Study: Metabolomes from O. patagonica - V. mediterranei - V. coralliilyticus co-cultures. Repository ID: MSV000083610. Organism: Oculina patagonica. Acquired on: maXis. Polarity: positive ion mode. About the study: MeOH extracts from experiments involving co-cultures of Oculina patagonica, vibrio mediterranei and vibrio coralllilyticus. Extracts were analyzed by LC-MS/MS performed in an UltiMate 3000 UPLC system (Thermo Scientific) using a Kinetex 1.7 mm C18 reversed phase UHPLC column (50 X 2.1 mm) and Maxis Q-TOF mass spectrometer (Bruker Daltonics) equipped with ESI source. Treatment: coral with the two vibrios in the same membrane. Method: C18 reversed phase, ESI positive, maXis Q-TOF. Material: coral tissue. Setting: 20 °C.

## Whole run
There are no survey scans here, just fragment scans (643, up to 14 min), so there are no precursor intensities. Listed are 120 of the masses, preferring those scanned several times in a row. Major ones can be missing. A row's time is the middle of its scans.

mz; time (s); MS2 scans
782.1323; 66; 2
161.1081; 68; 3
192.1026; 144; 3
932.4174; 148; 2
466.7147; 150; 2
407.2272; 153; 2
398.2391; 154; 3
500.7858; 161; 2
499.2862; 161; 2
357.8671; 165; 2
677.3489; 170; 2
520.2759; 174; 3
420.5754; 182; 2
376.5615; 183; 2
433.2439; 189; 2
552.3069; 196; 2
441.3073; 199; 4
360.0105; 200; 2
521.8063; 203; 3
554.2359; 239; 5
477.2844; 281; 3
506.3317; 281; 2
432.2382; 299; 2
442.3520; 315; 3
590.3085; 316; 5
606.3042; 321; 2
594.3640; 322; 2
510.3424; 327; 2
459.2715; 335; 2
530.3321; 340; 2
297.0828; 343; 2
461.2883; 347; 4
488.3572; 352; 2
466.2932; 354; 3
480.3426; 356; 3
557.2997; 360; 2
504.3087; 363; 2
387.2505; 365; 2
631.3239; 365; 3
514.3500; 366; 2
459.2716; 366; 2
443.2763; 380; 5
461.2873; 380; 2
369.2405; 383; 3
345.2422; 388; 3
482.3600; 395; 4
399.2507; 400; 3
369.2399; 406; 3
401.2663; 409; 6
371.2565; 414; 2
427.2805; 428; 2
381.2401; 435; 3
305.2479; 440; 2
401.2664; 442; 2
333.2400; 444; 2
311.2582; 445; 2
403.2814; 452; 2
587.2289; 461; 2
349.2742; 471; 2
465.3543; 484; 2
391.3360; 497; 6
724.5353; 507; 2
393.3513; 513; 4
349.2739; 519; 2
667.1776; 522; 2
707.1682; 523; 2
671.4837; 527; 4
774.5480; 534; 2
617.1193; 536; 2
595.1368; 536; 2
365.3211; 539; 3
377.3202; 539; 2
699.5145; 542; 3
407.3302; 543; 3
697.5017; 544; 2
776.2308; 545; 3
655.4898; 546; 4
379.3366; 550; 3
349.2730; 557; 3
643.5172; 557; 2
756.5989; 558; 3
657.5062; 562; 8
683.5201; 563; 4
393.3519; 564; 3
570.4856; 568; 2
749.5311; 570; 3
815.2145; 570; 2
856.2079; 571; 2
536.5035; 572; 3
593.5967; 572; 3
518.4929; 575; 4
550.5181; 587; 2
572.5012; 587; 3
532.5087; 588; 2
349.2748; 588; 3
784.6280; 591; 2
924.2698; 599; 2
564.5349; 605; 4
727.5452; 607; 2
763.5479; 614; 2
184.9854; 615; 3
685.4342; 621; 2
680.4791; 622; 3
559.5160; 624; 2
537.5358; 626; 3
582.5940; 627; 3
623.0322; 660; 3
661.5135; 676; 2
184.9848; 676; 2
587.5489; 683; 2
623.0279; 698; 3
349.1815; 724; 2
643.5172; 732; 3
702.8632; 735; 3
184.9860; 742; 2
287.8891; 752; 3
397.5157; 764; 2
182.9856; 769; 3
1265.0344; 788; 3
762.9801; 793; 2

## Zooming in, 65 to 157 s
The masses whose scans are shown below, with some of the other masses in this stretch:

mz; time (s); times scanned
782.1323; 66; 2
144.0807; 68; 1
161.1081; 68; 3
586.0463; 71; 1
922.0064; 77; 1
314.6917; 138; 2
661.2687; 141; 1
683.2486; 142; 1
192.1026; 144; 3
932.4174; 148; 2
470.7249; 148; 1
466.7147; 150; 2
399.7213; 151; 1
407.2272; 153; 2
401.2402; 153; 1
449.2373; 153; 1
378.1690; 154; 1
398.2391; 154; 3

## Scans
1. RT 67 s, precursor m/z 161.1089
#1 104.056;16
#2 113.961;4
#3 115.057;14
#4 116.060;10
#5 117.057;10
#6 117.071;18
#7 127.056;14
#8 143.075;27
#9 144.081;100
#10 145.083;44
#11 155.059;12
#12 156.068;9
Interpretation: [M+H]+ of C10H12N2, probably Tryptamine, NCCc1c[nH]c2ccccc12. Some main peaks are unassigned, so the spectrum may be mixed.

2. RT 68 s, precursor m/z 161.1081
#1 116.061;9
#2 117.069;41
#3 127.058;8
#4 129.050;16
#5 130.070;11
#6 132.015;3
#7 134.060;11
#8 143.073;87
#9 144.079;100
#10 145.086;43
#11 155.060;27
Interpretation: The ion is C10H13N2+. A better scan would help confirm this.

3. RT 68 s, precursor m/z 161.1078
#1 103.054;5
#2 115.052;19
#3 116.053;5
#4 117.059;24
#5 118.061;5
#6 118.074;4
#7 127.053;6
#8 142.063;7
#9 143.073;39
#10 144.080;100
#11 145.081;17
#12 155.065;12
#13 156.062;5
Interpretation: [M+H]+ of C10H12N2, probably Tryptamine, NCCc1c[nH]c2ccccc12. Class: Indoles and derivatives.
Ranked candidates for C10H12N2 [M+H]+: 0.81 Tryptamine, NCCc1c[nH]c2ccccc12; 0.19 other

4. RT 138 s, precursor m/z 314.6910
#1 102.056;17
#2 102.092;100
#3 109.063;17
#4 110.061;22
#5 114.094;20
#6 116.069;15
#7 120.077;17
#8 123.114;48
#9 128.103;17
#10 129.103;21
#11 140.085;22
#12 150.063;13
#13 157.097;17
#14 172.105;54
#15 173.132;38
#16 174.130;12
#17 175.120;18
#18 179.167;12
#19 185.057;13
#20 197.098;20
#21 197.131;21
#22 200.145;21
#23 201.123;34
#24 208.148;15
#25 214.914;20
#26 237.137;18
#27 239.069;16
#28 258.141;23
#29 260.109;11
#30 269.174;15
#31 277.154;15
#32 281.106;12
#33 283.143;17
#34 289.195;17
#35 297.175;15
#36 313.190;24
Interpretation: Low-mass fragments fit 110.061 C6H8NO+, 102.056 C4H8NO2+.

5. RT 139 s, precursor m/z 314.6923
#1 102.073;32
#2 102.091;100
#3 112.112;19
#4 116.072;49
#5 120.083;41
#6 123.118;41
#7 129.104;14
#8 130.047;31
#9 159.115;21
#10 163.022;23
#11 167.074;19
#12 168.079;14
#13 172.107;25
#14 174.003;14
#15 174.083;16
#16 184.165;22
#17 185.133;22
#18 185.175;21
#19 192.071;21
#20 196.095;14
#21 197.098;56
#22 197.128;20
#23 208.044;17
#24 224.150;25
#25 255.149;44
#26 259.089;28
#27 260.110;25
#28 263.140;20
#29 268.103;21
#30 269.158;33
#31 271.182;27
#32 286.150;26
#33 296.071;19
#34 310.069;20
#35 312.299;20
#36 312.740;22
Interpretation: Low-mass fragments fit 112.112 C7H14N+.

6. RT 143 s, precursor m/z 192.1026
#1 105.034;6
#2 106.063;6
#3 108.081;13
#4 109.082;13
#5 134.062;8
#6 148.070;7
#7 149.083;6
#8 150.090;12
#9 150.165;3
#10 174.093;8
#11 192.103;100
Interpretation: Precursor loses H2O to 174.093. Best ion formula, uncertain: C11H14NO2+.

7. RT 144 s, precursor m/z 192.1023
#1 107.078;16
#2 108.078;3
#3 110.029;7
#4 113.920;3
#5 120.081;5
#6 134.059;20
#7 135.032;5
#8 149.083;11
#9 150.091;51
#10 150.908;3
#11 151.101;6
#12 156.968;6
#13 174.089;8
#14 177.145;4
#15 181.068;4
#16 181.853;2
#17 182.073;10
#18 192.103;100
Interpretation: The ion is C11H14NO2+. A better scan would help confirm this.

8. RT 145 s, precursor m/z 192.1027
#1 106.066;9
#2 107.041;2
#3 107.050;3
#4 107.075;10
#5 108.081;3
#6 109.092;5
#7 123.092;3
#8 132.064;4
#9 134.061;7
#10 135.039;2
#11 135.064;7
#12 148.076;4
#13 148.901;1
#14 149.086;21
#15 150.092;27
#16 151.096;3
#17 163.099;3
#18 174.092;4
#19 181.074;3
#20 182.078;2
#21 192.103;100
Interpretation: Precursor loses H2O to 174.092, C2H2O to 150.092. The ion is C11H14NO2+. A better scan would help confirm this.

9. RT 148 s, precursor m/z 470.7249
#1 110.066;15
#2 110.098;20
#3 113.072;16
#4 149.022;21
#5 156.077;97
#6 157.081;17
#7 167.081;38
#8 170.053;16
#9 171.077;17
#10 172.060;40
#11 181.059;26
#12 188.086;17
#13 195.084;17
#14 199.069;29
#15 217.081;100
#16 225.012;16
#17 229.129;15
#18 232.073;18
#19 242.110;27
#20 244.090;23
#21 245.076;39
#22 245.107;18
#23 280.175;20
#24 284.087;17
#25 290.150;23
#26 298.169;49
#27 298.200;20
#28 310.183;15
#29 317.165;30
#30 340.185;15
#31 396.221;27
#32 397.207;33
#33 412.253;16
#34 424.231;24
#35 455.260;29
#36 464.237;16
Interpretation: Low-mass fragments fit 113.072 C5H9N2O+, 110.098 C7H12N+.

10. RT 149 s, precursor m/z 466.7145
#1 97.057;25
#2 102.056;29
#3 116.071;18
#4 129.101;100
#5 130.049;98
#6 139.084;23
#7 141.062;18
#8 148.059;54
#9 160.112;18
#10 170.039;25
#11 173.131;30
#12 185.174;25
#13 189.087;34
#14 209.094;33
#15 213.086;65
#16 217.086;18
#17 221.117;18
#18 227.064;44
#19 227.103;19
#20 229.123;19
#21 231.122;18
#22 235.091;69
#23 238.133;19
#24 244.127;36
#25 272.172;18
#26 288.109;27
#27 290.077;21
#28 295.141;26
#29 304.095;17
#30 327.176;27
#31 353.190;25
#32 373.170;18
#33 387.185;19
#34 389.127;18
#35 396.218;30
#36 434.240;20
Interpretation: Low-mass fragments fit 160.112 C11H14N+, 116.071 C5H10NO2+, 102.056 C4H8NO2+.

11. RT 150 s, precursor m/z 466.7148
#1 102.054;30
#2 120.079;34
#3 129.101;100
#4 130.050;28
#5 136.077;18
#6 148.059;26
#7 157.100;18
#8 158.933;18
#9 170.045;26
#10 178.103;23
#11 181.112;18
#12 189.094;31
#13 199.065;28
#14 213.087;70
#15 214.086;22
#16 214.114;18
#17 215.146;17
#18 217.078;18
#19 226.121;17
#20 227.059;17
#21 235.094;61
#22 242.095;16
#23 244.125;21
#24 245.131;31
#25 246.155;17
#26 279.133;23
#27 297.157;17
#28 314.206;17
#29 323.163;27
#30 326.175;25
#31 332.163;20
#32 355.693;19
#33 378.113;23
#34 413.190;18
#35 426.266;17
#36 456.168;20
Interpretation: Low-mass fragments fit 136.077 C8H10NO+, 130.050 C5H8NO3+, 102.054 C4H8NO2+.

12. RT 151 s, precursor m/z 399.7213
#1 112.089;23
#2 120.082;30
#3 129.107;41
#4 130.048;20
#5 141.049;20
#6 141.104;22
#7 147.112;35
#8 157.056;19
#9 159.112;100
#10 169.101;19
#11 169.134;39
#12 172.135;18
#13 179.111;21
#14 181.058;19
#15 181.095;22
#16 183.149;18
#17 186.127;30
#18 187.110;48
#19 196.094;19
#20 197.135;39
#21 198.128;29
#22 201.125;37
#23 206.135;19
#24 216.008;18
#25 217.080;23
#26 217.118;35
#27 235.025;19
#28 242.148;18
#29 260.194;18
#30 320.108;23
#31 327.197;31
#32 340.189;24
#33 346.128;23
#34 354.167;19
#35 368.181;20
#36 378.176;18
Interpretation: Low-mass fragments fit 172.135 C9H18NO2+, 169.101 C13H13+, 147.112 C6H15N2O2+, 120.082 C8H10N+.

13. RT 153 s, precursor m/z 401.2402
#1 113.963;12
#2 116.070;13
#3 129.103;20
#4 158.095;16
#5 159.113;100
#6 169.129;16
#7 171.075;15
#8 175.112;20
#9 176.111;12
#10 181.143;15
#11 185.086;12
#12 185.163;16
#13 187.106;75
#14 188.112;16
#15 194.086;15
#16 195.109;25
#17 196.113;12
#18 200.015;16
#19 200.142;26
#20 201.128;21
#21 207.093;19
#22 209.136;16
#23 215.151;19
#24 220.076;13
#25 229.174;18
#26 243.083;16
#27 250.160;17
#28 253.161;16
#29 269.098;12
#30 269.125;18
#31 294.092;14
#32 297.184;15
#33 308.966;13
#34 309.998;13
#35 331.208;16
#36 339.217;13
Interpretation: Low-mass fragments fit 129.103 C6H13N2O+, 116.070 C5H10NO2+.

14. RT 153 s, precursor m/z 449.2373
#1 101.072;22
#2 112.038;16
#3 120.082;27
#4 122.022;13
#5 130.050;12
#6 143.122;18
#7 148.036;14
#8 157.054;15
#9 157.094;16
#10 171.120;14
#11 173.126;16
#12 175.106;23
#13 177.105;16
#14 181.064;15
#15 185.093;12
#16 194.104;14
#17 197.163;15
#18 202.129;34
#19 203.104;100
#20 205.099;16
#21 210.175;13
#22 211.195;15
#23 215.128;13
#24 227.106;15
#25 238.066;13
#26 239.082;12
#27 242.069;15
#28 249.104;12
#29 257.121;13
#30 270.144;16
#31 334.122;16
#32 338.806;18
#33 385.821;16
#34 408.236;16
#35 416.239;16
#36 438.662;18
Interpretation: Likely formula C22H32N4O6 ([M+H]+, ion C22H33N4O6+). A better scan would help confirm this.
Ranked candidates for C22H32N4O6 [M+H]+: 0.14 CCC(C)C(NC(=O)CN)C(=O)N1CCCC1C(=O)NC(Cc1ccc(O)cc1)C(=O)O (in silico); 0.86 other

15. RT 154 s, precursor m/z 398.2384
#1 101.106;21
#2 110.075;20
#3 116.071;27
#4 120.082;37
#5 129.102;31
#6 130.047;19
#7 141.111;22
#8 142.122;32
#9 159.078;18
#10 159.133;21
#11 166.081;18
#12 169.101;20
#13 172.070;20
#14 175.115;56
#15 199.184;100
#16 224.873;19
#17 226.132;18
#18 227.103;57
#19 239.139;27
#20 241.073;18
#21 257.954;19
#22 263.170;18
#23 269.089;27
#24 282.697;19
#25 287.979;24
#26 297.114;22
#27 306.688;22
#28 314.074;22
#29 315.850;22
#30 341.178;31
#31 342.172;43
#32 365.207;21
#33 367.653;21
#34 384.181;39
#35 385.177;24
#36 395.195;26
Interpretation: Low-mass fragments fit 120.082 C8H10N+, 116.071 C5H10NO2+.

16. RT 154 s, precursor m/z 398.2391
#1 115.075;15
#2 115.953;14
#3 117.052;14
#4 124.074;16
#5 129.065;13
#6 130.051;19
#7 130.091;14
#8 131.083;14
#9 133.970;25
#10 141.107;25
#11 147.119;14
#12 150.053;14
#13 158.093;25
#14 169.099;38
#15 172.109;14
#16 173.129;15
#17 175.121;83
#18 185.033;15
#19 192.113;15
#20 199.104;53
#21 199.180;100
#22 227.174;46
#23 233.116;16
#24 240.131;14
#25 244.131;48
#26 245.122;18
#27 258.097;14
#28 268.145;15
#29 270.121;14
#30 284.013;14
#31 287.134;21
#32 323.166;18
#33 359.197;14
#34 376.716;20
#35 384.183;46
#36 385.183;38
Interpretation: Best ion formula, uncertain: C18H32N5O5+. Another ion of the same compound would help confirm this.

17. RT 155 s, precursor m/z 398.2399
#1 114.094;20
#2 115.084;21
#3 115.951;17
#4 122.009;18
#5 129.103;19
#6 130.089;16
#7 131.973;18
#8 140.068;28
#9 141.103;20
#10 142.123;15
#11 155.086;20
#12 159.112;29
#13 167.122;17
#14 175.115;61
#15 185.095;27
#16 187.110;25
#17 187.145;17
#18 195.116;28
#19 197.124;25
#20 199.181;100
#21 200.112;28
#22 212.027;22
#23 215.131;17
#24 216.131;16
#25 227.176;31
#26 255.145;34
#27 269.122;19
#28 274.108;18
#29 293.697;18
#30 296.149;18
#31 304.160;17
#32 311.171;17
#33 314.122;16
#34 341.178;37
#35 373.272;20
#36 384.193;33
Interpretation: Best ion formula, uncertain: C18H32N5O5+. Another ion of the same compound would help confirm this.

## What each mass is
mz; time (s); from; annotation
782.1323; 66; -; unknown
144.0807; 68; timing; probably [M+H-NH3]+ of the molecule that gives 161.1081 (likely Tryptamine)
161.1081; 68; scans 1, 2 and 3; likely Tryptamine, C10H12N2 [M+H]+ (the spectrum may be mixed)
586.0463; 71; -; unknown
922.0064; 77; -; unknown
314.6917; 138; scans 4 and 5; unknown
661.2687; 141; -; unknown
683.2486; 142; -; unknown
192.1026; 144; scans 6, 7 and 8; tentatively C11H14NO2+
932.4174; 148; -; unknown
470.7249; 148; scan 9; unknown
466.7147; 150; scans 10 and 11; unknown
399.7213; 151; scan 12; unknown
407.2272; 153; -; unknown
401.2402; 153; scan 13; unknown
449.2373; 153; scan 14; probably C22H32N4O6 [M+H]+
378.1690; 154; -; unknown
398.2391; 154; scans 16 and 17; tentatively C18H32N5O5+

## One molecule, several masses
- At 68 s, 2 masses probably come from one molecule, likely Tryptamine (C10H12N2): 161.1081 [M+H]+ and 144.0807 [M+H-NH3]+.